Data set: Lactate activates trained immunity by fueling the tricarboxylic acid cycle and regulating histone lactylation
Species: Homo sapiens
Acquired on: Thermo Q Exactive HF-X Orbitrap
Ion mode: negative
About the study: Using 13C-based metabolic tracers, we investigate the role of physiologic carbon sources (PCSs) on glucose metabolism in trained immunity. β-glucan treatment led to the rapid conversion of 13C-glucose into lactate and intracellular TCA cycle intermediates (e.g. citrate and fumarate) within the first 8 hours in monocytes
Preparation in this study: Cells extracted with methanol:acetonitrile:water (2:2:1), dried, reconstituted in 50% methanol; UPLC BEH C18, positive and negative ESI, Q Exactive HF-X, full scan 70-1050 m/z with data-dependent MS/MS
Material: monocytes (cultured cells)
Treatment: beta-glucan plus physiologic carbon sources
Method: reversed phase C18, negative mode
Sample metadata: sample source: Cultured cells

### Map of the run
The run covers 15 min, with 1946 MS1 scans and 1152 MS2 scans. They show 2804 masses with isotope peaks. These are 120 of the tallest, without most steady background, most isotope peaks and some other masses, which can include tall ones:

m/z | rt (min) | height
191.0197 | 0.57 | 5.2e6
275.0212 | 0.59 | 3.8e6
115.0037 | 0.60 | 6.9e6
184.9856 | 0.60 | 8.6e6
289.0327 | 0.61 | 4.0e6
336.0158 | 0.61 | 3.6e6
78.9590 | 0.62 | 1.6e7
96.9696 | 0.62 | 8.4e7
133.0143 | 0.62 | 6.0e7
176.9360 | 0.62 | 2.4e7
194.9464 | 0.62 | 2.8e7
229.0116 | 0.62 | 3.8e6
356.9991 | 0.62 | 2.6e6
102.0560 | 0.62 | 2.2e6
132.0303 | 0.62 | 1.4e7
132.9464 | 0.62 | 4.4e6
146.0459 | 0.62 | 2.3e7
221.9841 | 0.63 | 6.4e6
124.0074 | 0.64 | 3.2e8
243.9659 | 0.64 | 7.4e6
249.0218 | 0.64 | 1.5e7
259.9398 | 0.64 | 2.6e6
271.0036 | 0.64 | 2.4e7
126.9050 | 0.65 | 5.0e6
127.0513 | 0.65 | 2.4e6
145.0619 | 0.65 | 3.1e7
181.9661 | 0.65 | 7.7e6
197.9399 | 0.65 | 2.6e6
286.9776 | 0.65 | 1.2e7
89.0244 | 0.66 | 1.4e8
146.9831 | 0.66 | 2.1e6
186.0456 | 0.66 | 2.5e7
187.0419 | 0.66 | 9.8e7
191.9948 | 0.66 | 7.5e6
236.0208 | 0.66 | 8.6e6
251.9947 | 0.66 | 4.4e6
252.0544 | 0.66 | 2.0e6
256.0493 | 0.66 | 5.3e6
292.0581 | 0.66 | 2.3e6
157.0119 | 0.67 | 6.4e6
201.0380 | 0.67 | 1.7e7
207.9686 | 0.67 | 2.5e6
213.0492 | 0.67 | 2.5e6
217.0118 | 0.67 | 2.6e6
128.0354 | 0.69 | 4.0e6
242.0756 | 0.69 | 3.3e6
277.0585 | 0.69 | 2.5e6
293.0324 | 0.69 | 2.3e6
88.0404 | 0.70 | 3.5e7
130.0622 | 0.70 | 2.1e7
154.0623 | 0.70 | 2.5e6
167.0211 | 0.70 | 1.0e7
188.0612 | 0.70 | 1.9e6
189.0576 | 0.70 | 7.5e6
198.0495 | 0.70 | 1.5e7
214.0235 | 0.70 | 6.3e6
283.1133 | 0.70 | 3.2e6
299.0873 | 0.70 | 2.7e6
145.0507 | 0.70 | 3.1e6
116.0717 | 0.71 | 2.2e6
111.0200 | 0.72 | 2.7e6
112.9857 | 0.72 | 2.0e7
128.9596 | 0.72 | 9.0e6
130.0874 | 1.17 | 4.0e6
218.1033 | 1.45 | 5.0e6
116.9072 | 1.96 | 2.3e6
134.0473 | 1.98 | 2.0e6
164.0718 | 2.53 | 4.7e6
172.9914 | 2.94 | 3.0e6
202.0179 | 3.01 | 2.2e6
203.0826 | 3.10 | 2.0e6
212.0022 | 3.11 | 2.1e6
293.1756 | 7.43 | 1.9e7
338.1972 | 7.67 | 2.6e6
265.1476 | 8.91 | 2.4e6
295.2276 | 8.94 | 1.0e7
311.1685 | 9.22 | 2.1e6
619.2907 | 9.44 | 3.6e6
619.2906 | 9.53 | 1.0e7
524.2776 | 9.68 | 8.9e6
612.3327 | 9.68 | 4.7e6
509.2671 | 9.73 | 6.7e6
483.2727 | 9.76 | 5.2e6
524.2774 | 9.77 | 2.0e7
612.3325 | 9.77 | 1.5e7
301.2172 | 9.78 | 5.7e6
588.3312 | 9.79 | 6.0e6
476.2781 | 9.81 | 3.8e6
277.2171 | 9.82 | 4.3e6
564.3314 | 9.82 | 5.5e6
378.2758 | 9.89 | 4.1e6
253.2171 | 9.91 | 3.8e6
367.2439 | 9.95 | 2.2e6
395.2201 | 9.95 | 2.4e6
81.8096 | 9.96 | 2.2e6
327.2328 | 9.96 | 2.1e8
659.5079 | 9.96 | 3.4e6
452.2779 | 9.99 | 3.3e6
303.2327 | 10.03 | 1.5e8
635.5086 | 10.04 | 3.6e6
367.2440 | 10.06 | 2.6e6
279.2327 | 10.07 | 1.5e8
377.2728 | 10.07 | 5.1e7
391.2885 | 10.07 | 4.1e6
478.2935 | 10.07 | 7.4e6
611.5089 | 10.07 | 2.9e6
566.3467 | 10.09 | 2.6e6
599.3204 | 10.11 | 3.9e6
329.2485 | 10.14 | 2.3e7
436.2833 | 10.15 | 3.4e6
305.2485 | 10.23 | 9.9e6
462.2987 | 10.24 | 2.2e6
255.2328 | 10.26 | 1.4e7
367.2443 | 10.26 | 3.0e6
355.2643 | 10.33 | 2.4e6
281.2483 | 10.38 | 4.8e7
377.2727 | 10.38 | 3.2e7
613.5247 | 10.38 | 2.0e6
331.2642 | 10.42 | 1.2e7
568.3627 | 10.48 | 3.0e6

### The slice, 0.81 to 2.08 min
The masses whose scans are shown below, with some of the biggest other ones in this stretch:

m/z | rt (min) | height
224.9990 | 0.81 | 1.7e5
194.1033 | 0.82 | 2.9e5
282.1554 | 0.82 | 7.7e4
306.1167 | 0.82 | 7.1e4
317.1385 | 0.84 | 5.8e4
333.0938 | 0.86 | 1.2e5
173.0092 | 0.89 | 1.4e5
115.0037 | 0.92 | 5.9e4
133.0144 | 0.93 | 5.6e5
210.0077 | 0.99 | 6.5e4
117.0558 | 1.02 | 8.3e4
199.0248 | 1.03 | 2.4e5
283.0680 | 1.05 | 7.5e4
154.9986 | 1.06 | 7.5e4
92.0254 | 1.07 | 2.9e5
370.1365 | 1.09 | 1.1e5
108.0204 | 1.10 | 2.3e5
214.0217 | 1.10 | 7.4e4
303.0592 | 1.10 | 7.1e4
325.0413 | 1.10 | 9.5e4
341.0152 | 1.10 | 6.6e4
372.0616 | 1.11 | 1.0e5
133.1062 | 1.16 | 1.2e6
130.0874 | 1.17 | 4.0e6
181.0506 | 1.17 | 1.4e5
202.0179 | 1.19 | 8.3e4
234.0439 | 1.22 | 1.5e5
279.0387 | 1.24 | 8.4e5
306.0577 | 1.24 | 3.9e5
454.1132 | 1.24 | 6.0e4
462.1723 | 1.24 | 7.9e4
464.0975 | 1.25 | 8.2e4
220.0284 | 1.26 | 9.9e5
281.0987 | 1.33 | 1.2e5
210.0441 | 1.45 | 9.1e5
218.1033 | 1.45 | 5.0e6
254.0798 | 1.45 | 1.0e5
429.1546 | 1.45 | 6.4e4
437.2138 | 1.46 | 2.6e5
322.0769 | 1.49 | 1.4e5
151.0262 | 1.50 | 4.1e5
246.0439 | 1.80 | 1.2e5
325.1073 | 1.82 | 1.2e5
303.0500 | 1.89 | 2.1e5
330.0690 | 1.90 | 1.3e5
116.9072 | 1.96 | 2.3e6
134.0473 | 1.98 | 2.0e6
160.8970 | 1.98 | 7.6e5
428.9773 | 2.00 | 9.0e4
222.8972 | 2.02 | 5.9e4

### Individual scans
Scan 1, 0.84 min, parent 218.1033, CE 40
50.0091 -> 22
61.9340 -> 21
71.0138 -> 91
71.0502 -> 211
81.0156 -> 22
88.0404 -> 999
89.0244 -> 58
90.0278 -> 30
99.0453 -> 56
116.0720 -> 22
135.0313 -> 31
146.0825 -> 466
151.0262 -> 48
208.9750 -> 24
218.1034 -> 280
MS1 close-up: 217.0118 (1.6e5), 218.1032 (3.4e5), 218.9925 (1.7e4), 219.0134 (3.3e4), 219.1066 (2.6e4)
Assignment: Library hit: pantothenic acid; C9H17NO5; [M-H]-; CC(C)(CO)C(O)C(=O)NCCC(=O)O.
Peaks:
- 71.0138 C3H3O2-
- 71.0502 C4H7O- (piece *C(C)(C)CO)
- 88.0404 C3H6NO2-
- 99.0453 C5H7O2-
- 116.0720 C5H10NO2-
- 146.0825 C6H12NO3- (piece *NC(=O)C(O)C(C)(C)CO)
- 218.1034 C9H16NO5- precursor

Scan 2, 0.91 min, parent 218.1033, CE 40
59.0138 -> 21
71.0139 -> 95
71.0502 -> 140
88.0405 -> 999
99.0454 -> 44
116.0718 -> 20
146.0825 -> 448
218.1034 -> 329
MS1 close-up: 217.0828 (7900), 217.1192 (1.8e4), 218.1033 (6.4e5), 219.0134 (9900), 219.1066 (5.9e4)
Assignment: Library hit: pantothenic acid; C9H17NO5; [M-H]-; OCC(C)(C)C(O)C(=O)NCCC(=O)O. Compound class: Organooxygen compounds.
Peaks:
- 59.0138 C2H3O2- acetate or sugar cross-ring ion
- 71.0139 C3H3O2-
- 71.0502 C4H7O- (piece *C(C)(C)CO)
- 88.0405 C3H6NO2-
- 99.0454 C5H7O2-
- 116.0718 C5H10NO2-
- 146.0825 C6H12NO3- (piece *NC(=O)C(O)C(C)(C)CO)
- 218.1034 C9H16NO5- precursor

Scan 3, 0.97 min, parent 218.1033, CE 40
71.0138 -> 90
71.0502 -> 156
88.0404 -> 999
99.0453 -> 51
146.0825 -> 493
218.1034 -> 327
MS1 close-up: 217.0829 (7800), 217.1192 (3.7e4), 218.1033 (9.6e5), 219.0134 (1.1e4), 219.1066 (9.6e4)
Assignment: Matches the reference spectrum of pantothenic acid. Formula C9H17NO5, ion [M-H]-, structure CC(C)(CO)C(O)C(=O)NCCC(=O)O. Class: Organic oxygen compounds / Organooxygen compounds.
Peaks:
- 71.0138 C3H3O2-
- 71.0502 C4H7O- (piece *C(C)(C)CO)
- 88.0404 C3H6NO2-
- 99.0453 C5H7O2-
- 146.0825 C6H12NO3- (piece *NC(=O)C(O)C(C)(C)CO)
- 218.1034 C9H16NO5- precursor

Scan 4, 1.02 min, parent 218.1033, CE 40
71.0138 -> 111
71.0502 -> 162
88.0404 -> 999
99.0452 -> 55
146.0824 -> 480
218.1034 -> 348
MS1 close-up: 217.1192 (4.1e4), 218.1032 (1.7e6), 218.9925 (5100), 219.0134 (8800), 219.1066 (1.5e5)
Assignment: Level 2: pantothenic acid | C9H17NO5 | [M-H]- | CC(C)(CO)C(O)C(=O)NCCC(=O)O. (Organic oxygen compounds / Organooxygen compounds).
Peaks:
- 71.0138 C3H3O2-
- 71.0502 C4H7O- (piece *C(C)(C)CO)
- 88.0404 C3H6NO2-
- 99.0452 C5H7O2-
- 146.0824 C6H12NO3- (piece *NC(=O)C(O)C(C)(C)CO)
- 218.1034 C9H16NO5- precursor

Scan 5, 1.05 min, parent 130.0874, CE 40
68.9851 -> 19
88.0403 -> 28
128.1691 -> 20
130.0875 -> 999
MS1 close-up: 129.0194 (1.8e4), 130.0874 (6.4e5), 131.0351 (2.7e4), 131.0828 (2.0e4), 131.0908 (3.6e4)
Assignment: Composition C6H12NO2-; not identified further.

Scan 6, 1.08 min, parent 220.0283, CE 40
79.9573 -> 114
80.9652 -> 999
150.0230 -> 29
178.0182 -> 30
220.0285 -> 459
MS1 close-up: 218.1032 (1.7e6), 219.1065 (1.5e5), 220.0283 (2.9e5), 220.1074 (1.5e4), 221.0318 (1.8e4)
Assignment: Likely formula C7H11NO5S ([M-H]-, ion C7H10NO5S-).
Peaks:
- 80.9652 HO3S-
- 220.0285 C7H10NO5S- precursor

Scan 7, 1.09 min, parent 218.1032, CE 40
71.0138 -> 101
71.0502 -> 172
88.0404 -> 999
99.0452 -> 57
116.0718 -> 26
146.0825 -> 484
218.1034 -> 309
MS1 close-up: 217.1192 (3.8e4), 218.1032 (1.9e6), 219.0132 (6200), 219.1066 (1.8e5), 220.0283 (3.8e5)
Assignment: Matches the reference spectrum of pantothenic acid. Formula C9H17NO5, ion [M-H]-, structure OCC(C)(C)C(O)C(=O)NCCC(=O)O.
Peaks:
- 71.0138 C3H3O2-
- 71.0502 C4H7O- (piece *C(C)(C)CO)
- 88.0404 C3H6NO2-
- 99.0452 C5H7O2-
- 116.0718 C5H10NO2-
- 146.0825 C6H12NO3- (piece *NC(=O)C(O)C(C)(C)CO)
- 218.1034 C9H16NO5- precursor

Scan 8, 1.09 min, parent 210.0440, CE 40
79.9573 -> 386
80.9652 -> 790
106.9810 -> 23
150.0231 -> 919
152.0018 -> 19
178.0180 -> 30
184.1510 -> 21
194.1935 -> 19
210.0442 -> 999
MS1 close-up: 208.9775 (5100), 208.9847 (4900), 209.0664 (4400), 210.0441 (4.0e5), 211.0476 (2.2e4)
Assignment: Composition C6H12NO5S-; not identified further. Likely class: Carboxylic acids and derivatives.
Peaks:
- 80.9652 HO3S-
- 150.0231 C4H8NO3S- loss of C2H4O2
- 210.0442 C6H12NO5S- precursor

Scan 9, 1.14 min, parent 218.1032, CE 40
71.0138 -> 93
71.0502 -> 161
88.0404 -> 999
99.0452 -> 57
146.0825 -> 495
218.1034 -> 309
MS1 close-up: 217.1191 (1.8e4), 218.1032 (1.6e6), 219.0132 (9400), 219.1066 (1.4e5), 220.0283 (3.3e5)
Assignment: Neutral formula C9H17NO5 ([M-H]-); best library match pantothenic acid, SMILES C(=O)(NCCC(=O)O)C(O)C(C)(C)CO.
Peaks:
- 71.0138 C3H3O2-
- 71.0502 C4H7O- (piece *C(C)(C)CO)
- 88.0404 C3H6NO2-
- 99.0452 C5H7O2-
- 146.0825 C6H12NO3- (piece *NC(=O)C(O)C(C)(C)CO)
- 218.1034 C9H16NO5- precursor

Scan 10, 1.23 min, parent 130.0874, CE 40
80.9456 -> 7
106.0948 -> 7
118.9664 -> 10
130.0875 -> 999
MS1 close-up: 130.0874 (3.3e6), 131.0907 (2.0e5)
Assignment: Composition C6H12NO2-; not identified further.

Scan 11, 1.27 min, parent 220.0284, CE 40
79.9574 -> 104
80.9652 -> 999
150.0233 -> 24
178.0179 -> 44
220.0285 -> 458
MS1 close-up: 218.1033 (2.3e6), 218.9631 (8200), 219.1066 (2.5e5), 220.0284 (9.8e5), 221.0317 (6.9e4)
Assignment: Likely formula C7H11NO5S ([M-H]-, ion C7H10NO5S-).
Peaks:
- 80.9652 HO3S-
- 178.0179 C5H8NO4S- loss of C2H2O
- 220.0285 C7H10NO5S- precursor

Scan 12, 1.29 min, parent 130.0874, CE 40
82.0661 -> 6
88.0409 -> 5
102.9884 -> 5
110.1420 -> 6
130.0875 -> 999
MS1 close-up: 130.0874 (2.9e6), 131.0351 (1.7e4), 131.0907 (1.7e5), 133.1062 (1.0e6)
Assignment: Composition C6H12NO2-; not identified further.
Peaks:
- 82.0661 C5H8N- loss of CH4O2
- 88.0409 C3H6NO2- loss of C3H6
- 130.0875 C6H12NO2- precursor

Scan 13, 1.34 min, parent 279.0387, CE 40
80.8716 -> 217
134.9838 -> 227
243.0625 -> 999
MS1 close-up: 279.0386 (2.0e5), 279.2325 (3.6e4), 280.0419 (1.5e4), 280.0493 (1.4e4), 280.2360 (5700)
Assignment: Ion formula probably C9H12ClN2O6-.
Possible structures for C9H12N2O6 [M+Cl]- (probability):
- Pseudouridine, O=c1[nH]cc(C2OC(CO)C(O)C2O)c(=O)[nH]1, p=0.29
- none of these, p=0.71
Peaks:
- 243.0625 C9H11N2O6- loss of HCl

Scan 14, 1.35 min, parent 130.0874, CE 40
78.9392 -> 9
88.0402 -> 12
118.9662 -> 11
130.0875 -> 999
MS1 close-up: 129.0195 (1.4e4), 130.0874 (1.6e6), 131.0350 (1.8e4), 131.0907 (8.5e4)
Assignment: Composition C6H12NO2-; not identified further.

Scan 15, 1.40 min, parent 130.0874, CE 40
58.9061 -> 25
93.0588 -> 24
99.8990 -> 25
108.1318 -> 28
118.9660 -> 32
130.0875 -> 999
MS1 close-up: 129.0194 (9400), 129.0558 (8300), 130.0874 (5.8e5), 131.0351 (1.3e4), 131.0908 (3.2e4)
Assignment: Composition C6H12NO2-; not identified further.

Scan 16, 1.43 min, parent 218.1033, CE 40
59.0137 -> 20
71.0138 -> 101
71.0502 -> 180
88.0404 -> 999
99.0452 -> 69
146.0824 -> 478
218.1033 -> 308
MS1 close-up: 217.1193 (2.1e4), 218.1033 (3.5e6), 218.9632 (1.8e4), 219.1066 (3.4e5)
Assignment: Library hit: pantothenic acid; C9H17NO5; [M-H]-; CC(C)(CO)C(O)C(=O)NCCC(=O)O.
Peaks:
- 59.0137 C2H3O2- acetate or sugar cross-ring ion
- 71.0138 C3H3O2-
- 71.0502 C4H7O- (piece *C(C)(C)CO)
- 88.0404 C3H6NO2-
- 99.0452 C5H7O2-
- 146.0824 C6H12NO3- (piece *NC(=O)C(O)C(C)(C)CO)
- 218.1033 C9H16NO5- precursor

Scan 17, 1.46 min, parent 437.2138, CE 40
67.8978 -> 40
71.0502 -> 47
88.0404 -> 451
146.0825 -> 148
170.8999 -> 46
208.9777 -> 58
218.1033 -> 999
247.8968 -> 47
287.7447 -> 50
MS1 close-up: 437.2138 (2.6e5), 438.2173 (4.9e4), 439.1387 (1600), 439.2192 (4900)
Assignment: This mass peaks at the same time as that of scan 1, and the two masses fit one molecule, C9H17NO5, as [M-H]- there and [2M-H]- here. The ion is then C18H33N2O10-.
Peaks:
- 71.0502 C4H7O-
- 88.0404 C3H6NO2-
- 146.0825 C6H12NO3-
- 218.1033 C9H16NO5-

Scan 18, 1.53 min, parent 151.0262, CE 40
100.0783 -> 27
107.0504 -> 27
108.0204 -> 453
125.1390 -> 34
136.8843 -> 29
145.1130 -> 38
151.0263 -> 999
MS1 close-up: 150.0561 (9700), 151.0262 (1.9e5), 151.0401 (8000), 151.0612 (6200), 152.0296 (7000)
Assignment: Tentatively Oxypurinol, O=c1nc2[nH][nH]cc-2c(=O)[nH]1 (C5H4N4O2, [M-H]-).
Possible structures for C5H4N4O2 [M-H]- (probability):
- Oxypurinol, O=c1nc2[nH][nH]cc-2c(=O)[nH]1, p=0.55
- none of these, p=0.45
Peaks:
- 108.0204 C4H2N3O- loss of HNCO
- 151.0263 C5H3N4O2- precursor

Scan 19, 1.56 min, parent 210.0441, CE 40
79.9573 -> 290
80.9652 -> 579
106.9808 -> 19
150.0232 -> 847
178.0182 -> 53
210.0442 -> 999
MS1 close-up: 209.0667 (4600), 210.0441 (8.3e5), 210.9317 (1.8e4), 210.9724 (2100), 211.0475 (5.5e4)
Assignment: Composition C6H12NO5S-; not identified further. Likely class: Carboxylic acids and derivatives.
Peaks:
- 80.9652 HO3S-
- 150.0232 C4H8NO3S- loss of C2H4O2
- 178.0182 C5H8NO4S- loss of CH4O
- 210.0442 C6H12NO5S- precursor

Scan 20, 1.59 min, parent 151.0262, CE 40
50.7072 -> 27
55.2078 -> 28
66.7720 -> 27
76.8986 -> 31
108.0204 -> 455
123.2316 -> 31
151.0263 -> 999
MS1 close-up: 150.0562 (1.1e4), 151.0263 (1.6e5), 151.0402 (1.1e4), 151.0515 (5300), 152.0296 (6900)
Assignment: Tentatively Oxypurinol, O=c1nc2[nH][nH]cc-2c(=O)[nH]1 (C5H4N4O2, [M-H]-). A better scan would help confirm this.
Possible structures for C5H4N4O2 [M-H]- (probability):
- Oxypurinol, O=c1nc2[nH][nH]cc-2c(=O)[nH]1, p=0.52
- none of these, p=0.48
Peaks:
- 108.0204 C4H2N3O- loss of HNCO
- 151.0263 C5H3N4O2- precursor

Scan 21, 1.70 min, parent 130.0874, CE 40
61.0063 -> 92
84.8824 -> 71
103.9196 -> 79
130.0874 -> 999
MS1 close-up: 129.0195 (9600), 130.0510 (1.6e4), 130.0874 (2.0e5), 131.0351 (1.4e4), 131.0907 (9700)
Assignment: Composition C6H12NO2-; not identified further.

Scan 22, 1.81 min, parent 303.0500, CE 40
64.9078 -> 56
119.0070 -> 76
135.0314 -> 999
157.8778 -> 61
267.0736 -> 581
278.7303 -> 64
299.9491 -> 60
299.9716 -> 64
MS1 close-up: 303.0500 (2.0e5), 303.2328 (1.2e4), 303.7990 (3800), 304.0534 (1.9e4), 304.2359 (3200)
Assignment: Ion formula probably C10H12ClN4O5-.
Peaks:
- 135.0314 C5H3N4O-
- 267.0736 C10H11N4O5- loss of HCl

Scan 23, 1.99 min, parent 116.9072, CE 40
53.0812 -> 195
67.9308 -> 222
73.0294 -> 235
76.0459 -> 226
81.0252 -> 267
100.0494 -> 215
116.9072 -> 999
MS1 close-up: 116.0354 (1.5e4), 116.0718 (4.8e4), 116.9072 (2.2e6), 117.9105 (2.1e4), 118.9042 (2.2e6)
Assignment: Ion formula probably CCl3-.

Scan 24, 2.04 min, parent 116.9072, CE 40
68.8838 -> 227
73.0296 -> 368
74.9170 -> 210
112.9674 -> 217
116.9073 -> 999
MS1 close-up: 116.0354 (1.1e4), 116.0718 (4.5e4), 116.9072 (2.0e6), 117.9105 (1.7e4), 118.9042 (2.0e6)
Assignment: Ion formula probably CCl3-.

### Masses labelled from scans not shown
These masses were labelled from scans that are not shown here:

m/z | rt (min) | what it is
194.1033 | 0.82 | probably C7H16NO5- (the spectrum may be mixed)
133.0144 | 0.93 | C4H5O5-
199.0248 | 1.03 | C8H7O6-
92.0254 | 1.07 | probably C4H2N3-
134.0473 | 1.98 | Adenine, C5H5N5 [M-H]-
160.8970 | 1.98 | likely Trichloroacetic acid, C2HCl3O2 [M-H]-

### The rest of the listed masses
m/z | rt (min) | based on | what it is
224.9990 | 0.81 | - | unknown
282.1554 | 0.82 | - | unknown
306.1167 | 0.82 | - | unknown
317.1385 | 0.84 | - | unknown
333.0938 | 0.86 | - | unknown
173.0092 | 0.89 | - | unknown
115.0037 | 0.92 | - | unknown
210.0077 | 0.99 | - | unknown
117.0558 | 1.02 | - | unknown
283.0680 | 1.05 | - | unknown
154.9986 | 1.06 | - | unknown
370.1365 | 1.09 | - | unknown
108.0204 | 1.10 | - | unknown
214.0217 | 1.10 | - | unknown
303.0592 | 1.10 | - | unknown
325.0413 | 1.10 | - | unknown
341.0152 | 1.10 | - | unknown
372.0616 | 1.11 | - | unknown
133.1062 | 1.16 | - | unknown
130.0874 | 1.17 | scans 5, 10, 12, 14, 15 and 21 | probably C6H12NO2-
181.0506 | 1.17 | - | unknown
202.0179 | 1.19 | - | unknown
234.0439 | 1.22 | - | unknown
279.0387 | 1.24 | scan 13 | tentatively C9H12ClN2O6-
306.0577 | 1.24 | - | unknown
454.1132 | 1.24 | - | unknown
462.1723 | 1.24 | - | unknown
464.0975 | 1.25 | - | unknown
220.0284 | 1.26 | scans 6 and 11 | probably C7H11NO5S [M-H]-
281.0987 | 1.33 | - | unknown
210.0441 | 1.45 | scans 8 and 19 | C6H12NO5S-
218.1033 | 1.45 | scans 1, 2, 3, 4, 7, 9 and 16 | putatively pantothenic acid, C9H17NO5 [M-H]-
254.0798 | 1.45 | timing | probably [M+Cl]- of the molecule that gives 218.1033 (putatively pantothenic acid)
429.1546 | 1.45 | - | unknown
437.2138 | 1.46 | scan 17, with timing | probably [2M-H]- of the molecule that gives 218.1033 (putatively pantothenic acid)
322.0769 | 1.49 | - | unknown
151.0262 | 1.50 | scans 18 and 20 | tentatively Oxypurinol, C5H4N4O2 [M-H]-
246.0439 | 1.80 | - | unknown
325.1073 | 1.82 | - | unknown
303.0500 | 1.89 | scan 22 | tentatively C10H12ClN4O5-
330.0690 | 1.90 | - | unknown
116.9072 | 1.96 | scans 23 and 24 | tentatively CCl3-
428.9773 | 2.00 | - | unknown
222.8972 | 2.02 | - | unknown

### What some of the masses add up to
- At 1.45 min, 3 masses probably come from one molecule, putatively pantothenic acid (C9H17NO5): 218.1033 [M-H]-, 254.0798 [M+Cl]- and 437.2138 [2M-H]-.